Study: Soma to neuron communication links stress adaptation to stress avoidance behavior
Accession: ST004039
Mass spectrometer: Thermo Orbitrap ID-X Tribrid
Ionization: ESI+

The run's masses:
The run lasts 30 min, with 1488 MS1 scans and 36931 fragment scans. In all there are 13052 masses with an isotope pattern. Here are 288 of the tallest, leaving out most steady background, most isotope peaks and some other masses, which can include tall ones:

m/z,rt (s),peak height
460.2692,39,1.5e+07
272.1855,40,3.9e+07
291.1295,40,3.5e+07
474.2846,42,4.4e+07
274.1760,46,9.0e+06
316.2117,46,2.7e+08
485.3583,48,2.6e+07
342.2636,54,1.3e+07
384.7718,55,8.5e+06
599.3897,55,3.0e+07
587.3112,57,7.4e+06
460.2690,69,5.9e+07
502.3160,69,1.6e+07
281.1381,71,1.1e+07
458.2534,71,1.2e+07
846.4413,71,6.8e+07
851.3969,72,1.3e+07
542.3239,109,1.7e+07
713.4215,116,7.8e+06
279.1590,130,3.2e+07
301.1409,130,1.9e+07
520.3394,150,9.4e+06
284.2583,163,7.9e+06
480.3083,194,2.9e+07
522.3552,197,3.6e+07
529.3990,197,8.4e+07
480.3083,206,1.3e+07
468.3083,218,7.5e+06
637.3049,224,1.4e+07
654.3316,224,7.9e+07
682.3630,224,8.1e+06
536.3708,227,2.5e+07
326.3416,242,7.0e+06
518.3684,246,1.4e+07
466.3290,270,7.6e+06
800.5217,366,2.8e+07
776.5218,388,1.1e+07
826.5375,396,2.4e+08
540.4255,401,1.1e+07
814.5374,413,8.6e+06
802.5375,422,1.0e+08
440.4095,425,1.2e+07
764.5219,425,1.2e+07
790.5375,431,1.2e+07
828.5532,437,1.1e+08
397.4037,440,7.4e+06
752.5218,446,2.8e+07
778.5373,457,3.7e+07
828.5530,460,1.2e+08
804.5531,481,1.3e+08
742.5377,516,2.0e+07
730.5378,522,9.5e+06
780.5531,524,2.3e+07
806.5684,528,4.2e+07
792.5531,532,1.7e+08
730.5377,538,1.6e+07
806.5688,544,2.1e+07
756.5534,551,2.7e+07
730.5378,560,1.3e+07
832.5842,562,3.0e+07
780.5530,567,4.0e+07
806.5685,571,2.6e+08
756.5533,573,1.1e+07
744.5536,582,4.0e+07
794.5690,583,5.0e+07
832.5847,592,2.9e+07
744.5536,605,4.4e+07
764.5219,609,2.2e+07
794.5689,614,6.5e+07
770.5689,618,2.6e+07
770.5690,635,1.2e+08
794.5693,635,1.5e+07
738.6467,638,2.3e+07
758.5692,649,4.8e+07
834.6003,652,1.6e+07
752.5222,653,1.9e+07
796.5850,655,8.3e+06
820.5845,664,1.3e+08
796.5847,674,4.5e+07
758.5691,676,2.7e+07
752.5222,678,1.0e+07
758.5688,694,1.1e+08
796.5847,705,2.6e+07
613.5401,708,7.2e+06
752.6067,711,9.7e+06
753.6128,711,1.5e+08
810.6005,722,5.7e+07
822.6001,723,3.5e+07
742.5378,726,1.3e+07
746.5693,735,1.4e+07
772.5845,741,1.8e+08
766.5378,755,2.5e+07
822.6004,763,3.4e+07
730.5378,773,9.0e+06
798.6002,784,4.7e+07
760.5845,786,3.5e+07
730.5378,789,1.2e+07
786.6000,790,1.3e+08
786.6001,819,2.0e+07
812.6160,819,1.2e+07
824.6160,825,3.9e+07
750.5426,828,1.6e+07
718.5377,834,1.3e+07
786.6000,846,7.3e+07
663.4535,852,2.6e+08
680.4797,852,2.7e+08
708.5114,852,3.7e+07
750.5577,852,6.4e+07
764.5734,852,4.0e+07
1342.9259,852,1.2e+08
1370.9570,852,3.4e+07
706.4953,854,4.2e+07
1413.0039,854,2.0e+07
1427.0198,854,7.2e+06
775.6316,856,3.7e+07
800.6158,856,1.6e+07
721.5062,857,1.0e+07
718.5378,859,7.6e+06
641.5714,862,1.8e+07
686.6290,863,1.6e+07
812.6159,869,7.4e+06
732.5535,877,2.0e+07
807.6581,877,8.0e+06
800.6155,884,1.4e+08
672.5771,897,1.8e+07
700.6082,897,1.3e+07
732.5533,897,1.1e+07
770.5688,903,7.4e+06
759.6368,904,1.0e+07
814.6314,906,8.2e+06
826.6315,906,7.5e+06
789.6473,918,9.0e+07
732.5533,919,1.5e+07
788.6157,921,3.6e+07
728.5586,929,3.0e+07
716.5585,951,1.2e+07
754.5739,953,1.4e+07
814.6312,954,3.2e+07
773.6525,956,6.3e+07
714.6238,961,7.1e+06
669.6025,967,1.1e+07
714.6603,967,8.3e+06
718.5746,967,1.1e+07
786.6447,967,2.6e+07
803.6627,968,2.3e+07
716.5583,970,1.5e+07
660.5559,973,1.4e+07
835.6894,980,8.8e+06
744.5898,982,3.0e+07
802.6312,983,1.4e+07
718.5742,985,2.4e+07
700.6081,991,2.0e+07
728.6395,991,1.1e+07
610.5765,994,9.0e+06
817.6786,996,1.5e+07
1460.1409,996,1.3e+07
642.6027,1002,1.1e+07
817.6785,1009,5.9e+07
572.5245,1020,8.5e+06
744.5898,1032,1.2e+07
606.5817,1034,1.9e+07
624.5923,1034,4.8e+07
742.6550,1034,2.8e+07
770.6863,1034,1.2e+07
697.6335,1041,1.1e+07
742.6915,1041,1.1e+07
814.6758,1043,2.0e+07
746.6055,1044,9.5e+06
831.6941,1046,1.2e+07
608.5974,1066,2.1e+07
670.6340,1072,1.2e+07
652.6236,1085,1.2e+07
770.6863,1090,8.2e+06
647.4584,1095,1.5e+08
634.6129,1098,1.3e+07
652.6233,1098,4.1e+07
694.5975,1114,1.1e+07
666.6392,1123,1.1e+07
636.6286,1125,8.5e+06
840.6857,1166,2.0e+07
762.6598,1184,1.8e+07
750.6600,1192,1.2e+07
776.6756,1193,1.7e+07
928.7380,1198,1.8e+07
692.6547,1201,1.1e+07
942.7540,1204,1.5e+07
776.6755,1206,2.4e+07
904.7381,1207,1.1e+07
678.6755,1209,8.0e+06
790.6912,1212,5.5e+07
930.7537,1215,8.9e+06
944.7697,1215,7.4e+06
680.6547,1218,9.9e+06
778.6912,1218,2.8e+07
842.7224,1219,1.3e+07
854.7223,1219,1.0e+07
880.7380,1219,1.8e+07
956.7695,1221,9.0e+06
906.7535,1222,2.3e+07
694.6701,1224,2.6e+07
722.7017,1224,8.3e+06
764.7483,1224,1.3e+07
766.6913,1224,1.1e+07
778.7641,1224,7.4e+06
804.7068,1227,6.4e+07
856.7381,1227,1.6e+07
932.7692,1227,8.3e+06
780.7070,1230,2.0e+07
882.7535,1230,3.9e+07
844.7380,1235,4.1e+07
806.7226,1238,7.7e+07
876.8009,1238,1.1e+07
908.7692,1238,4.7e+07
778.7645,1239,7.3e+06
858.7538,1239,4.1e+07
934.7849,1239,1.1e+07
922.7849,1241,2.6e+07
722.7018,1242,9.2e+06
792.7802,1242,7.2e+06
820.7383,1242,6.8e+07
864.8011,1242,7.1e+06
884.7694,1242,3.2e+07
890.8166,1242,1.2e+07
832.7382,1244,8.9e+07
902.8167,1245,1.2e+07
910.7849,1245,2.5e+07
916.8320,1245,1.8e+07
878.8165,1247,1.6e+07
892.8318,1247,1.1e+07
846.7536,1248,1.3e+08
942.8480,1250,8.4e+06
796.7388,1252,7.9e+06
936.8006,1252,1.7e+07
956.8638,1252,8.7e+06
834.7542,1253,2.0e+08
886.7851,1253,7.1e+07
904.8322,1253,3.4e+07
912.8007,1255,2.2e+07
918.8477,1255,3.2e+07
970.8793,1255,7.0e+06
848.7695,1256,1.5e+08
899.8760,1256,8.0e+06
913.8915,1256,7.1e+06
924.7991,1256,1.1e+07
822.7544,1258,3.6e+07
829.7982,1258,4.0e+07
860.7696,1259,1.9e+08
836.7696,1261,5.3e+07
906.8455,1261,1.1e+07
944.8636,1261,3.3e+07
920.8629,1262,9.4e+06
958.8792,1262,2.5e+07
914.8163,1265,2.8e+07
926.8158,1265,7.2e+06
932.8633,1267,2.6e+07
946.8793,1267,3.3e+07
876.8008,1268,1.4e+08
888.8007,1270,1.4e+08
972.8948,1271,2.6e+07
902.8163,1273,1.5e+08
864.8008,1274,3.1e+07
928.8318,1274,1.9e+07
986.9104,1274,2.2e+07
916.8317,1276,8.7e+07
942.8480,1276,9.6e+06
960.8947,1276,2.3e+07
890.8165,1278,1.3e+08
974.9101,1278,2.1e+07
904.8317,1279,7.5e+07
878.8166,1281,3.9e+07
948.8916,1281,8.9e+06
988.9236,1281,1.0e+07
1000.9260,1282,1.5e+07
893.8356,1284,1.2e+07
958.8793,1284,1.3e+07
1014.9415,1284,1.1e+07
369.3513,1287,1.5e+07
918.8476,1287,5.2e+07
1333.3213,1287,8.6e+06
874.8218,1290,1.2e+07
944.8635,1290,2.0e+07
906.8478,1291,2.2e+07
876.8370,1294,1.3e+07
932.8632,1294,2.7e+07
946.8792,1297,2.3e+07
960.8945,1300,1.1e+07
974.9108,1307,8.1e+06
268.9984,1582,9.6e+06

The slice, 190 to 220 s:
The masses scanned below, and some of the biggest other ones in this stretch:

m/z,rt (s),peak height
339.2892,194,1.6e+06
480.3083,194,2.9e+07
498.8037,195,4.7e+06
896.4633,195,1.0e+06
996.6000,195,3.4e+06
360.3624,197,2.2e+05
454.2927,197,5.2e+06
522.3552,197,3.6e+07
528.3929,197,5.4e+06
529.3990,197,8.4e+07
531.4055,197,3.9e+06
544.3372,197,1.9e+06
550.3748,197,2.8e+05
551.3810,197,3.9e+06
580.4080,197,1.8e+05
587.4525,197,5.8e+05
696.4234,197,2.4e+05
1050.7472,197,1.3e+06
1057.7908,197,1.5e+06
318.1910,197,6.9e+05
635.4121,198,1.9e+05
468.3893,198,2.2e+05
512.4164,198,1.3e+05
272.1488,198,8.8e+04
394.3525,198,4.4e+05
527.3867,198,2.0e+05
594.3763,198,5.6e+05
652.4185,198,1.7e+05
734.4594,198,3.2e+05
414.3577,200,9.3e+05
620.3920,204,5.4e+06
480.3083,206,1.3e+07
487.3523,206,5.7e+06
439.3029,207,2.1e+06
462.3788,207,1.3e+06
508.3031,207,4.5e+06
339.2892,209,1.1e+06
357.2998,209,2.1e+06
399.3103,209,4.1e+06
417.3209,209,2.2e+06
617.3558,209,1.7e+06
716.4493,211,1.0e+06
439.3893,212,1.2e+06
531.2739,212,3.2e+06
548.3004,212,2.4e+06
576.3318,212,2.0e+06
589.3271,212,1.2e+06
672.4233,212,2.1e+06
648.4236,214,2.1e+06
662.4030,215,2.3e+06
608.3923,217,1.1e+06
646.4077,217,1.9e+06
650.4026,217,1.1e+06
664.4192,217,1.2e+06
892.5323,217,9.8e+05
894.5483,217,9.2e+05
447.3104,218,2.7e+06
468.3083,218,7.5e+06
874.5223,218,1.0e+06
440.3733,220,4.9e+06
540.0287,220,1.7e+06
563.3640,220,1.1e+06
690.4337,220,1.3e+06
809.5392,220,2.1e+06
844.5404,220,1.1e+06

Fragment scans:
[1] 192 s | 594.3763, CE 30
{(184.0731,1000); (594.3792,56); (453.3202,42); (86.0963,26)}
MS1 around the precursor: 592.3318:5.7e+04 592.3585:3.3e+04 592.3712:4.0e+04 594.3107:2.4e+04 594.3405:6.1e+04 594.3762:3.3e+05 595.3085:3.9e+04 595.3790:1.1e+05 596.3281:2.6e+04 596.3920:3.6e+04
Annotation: Probably PC 21:1;O, C29H56NO9P, as [M+H]+.

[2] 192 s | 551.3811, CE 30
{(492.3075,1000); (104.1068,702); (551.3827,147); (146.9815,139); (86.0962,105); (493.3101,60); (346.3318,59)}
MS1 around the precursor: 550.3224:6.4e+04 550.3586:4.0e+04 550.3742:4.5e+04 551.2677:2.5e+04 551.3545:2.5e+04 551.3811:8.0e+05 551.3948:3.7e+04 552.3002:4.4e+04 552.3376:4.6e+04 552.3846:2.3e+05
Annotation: Mass differences fit C3H9N to 492.3075. Small ions: 104.1068 C5H14NO+, 86.0962 C5H12N+. Often a marker: 104.1068 (choline); isomers are possible. Formula candidates: C32H52N2NaO4+, score 0.18. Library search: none.

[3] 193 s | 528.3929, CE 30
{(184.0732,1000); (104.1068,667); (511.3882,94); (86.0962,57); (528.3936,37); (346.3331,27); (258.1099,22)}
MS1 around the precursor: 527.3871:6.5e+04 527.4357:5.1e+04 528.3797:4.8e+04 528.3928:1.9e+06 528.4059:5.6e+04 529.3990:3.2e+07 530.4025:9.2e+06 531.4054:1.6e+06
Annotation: Small ions: 104.1068 C5H14NO+, 86.0962 C5H12N+. Often a marker: 104.1068 (choline); isomers are possible. No confident formula. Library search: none.

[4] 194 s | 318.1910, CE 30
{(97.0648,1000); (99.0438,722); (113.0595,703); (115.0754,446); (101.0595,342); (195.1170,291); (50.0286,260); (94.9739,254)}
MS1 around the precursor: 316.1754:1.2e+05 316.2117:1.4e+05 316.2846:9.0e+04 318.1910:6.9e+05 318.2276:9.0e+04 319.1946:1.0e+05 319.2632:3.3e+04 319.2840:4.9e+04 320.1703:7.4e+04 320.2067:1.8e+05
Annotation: Assigned product ions: 99.0438 C5H7O2+, 97.0648 C6H9O+. Ion formula probably C15H28NO6+.

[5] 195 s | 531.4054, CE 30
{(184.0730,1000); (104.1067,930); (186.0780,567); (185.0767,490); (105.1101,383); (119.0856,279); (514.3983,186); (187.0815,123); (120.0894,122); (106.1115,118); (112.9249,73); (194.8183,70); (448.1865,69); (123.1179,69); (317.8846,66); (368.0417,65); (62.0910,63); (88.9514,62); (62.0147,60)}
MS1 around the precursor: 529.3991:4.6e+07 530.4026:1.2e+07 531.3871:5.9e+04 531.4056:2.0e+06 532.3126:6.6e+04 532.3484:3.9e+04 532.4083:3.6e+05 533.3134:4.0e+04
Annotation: Small ions: 119.0856 C9H11+, 104.1067 C5H14NO+. Often a marker: 104.1067 (choline); isomers are possible. No confident formula. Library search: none.

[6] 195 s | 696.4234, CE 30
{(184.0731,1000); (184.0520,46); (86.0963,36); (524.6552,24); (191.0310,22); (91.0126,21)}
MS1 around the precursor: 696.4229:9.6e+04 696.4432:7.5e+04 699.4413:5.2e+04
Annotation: Ion formula probably C37H63NO9P+. This ion alone may not settle the call.

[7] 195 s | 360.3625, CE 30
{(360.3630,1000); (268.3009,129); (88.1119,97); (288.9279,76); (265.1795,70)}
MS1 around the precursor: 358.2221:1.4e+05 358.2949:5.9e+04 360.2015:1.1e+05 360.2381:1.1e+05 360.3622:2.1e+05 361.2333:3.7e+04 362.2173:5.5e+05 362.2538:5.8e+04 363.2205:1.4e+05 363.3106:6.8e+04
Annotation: Ion formula probably C25H46N+. The spectrum may be mixed.

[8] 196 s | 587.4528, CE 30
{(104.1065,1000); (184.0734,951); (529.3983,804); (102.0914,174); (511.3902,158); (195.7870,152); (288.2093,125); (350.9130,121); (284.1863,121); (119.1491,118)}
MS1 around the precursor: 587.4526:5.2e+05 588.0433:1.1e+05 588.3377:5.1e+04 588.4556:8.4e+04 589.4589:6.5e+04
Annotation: Small ions: 104.1065 C5H14NO+, 102.0914 C5H12NO+. Often a marker: 104.1065 (choline); isomers are possible. No confident formula. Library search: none.

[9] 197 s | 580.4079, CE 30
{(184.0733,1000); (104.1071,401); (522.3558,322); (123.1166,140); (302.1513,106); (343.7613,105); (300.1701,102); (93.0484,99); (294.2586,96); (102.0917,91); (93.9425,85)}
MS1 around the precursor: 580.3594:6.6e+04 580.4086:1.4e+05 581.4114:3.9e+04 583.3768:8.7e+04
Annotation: Ion formula probably C28H59N3O7P+. A better scan would help confirm this.

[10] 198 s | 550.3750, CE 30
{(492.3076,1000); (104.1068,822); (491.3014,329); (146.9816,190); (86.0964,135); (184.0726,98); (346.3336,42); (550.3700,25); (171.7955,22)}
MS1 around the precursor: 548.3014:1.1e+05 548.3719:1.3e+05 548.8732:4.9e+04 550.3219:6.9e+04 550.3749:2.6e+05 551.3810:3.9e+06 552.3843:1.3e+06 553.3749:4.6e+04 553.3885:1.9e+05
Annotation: Mass differences fit C3H9N to 491.3014. Small ions: 104.1068 C5H14NO+, 86.0964 C5H12N+. Often a marker: 104.1068 (choline); isomers are possible. No confident formula. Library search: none.

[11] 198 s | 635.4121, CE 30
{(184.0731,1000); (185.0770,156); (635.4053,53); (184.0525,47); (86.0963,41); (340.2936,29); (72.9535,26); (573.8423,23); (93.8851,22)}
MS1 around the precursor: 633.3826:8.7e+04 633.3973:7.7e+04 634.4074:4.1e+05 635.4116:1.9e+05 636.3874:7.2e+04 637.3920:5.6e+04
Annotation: Tentatively the lipid PS 26:0 (C32H62NO10P, [M+H-H2O]+). The selected precursor is its M+1 isotope peak.

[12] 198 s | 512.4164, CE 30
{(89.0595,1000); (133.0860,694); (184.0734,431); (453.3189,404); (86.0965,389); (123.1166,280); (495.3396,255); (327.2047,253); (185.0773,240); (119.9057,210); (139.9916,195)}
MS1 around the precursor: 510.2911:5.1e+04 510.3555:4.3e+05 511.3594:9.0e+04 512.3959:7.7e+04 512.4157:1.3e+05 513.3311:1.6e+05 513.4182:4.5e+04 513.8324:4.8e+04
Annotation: Small ions: 133.0860 C6H13O3+, 123.1166 C9H15+, 89.0595 C4H9O2+, 86.0965 C5H12N+. Often a marker: 133.0860 (polyethylene glycol unit), 89.0595 (polyethylene glycol unit); isomers are possible. No confident formula. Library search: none.

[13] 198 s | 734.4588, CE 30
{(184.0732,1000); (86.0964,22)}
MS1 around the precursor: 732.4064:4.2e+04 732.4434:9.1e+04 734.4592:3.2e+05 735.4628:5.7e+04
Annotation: Ion formula probably C37H69NO11P+.

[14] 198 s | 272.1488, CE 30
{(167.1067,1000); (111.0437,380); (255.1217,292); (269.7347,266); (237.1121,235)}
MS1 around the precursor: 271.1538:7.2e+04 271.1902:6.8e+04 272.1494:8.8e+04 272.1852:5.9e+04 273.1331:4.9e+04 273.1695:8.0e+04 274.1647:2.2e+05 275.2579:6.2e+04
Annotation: Fragments: 255.1217 C13H19O5+, 237.1121 C13H17O4+, 167.1067 C10H15O2+, 111.0437 C6H7O2+. Composition C13H22NO5+; not identified further.

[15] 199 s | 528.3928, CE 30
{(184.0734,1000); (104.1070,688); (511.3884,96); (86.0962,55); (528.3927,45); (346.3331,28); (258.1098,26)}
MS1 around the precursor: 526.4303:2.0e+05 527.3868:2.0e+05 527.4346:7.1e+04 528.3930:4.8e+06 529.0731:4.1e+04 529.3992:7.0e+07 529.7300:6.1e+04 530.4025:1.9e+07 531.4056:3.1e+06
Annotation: Small ions: 104.1070 C5H14NO+, 86.0962 C5H12N+. Often a marker: 104.1070 (choline); isomers are possible. No confident formula. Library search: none.

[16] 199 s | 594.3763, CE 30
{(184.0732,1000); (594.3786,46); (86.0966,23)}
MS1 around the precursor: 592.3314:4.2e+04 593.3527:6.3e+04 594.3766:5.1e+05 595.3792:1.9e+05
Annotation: Tentatively the lipid PC 21:1;O (C29H56NO9P, [M+H]+).

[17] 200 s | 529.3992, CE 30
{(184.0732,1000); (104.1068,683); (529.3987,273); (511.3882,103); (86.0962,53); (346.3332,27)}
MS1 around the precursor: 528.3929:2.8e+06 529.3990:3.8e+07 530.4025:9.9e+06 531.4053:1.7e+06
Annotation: Mass differences fit H2O to 511.3882. Small ions: 104.1068 C5H14NO+, 86.0962 C5H12N+. Often a marker: 104.1068 (choline); isomers are possible. No confident formula. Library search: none.

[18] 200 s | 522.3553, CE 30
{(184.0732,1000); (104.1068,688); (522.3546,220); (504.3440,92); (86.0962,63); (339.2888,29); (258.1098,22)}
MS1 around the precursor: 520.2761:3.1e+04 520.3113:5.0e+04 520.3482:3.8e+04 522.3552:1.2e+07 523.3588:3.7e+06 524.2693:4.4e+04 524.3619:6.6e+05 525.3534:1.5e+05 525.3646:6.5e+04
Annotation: Fragment formulas: 504.3440 C26H51NO6P+, 184.0732 C5H15NO4P+, 104.1068 C5H14NO+, 86.0962 C5H12N+. Lipid: LPC 18:1 (C26H52NO7P, [M+H]+).

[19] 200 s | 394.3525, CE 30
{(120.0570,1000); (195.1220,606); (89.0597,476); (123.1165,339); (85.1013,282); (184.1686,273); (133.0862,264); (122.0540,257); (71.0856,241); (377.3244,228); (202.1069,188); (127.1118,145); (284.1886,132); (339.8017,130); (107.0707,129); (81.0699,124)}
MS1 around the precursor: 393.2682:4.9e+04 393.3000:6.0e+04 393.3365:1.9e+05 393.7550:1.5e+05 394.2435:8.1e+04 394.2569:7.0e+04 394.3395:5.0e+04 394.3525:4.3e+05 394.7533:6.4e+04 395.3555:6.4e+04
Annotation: Composition C21H48NO5+; not identified further. Class: Organooxygen compounds. A better scan would help confirm this. The spectrum may be mixed.

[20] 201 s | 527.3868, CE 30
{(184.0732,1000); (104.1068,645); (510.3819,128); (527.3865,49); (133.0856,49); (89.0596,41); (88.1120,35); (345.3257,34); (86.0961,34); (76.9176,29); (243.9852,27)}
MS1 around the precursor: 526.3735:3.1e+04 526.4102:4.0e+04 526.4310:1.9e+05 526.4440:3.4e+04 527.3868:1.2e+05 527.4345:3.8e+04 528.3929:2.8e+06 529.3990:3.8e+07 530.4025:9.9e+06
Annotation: Small ions: 104.1068 C5H14NO+. Often a marker: 104.1068 (choline); isomers are possible. No confident formula. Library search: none.

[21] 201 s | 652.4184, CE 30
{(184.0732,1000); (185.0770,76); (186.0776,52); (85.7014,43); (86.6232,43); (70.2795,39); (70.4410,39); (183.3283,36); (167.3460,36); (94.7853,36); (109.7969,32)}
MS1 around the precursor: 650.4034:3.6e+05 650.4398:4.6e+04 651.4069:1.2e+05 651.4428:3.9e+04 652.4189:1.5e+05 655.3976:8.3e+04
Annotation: Tentatively the lipid PC 24:1;O2 (C32H62NO10P, [M+H]+).

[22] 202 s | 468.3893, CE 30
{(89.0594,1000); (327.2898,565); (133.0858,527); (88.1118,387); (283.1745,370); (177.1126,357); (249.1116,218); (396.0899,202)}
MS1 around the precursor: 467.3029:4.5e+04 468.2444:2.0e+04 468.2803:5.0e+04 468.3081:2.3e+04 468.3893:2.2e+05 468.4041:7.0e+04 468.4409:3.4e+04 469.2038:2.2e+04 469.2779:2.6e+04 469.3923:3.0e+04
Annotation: Composition C24H54NO7+; not identified further.

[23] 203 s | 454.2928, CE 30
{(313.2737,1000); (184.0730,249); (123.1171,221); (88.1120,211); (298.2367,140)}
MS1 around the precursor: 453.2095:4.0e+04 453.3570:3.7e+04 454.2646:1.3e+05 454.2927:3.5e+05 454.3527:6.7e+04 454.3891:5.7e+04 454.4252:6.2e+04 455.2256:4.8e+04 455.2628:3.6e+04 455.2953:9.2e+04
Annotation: Composition C21H45NO7P+; not identified further.

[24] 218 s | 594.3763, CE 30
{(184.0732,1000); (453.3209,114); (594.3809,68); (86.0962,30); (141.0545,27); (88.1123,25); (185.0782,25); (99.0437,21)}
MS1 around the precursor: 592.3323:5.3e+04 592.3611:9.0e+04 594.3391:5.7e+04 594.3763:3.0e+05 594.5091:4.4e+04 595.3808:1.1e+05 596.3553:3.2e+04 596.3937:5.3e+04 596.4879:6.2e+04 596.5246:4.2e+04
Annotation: Peaks explained: 453.3209 C26H45O6+, 184.0732 C5H15NO4P+. Tentatively the lipid PC 21:1;O (C29H56NO9P, [M+H]+).

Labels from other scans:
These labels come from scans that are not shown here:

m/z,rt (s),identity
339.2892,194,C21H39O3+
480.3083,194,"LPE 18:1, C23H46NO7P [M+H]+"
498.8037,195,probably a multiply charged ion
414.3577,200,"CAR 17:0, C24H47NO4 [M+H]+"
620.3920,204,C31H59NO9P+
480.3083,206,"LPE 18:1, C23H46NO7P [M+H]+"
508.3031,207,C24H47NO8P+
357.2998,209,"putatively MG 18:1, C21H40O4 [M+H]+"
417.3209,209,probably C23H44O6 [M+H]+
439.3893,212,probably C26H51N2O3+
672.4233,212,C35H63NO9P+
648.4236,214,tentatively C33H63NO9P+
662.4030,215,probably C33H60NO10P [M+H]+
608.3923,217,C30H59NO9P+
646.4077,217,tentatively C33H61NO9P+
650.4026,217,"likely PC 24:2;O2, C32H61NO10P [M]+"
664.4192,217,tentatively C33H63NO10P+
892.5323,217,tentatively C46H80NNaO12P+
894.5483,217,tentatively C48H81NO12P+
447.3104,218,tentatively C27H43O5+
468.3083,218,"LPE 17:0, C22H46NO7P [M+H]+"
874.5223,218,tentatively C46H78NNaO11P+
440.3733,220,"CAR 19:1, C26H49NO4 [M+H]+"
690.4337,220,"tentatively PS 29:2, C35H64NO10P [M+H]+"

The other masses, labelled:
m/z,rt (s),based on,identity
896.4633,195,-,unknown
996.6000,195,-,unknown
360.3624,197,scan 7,tentatively C25H46N+ (the spectrum may be mixed)
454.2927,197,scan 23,C21H45NO7P+
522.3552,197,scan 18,"LPC 18:1, C26H52NO7P [M+H]+"
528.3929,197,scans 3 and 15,unknown
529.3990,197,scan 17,unknown
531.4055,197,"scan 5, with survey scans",probably an isotope peak of 529.3990
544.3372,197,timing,probably [M+Na]+ of the molecule that gives 522.3552 (LPC 18:1)
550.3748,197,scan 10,unknown
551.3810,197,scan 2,unknown
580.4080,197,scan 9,tentatively C28H59N3O7P+
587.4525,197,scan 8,unknown
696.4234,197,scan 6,tentatively C37H63NO9P+
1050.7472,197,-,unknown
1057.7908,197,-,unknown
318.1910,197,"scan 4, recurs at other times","tentatively C15H28NO6+ (perhaps background, or a peak's tail)"
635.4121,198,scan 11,perhaps an isotope peak of C32H61NO9P+
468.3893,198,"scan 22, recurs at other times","C24H54NO7+ (perhaps background, or a peak's tail)"
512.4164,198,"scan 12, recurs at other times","unknown (perhaps background, or a peak's tail)"
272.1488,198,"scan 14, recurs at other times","C13H22NO5+ (perhaps background, or a peak's tail)"
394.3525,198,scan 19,probably C21H48NO5+ (the spectrum may be mixed)
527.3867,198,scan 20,unknown
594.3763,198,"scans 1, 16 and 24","likely PC 21:1;O, C29H56NO9P [M+H]+"
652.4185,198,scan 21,"tentatively PC 24:1;O2, C32H62NO10P [M+H]+"
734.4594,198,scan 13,tentatively C37H69NO11P+
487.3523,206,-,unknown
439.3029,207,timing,probably [M+Na]+ of the molecule that gives 417.3209 (C23H44O6)
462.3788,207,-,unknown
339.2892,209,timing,probably [M+H-H2O]+ of the molecule that gives 357.2998 (putatively MG 18:1)
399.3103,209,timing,probably [M+H-H2O]+ of the molecule that gives 417.3209 (C23H44O6)
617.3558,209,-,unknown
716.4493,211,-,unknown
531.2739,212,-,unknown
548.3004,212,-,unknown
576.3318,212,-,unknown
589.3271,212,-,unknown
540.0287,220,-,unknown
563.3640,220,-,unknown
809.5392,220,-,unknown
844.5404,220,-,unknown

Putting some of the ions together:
- At 197 s, 2 masses probably come from one molecule, LPC 18:1 (C26H52NO7P): 522.3552 [M+H]+ and 544.3372 [M+Na]+.
- At 209 s, 2 masses probably come from one molecule, putatively MG 18:1 (C21H40O4): 357.2998 [M+H]+ and 339.2892 [M+H-H2O]+.
- At 209 s, 3 masses probably come from one molecule, C23H44O6: 417.3209 [M+H]+, 439.3029 [M+Na]+ and 399.3103 [M+H-H2O]+.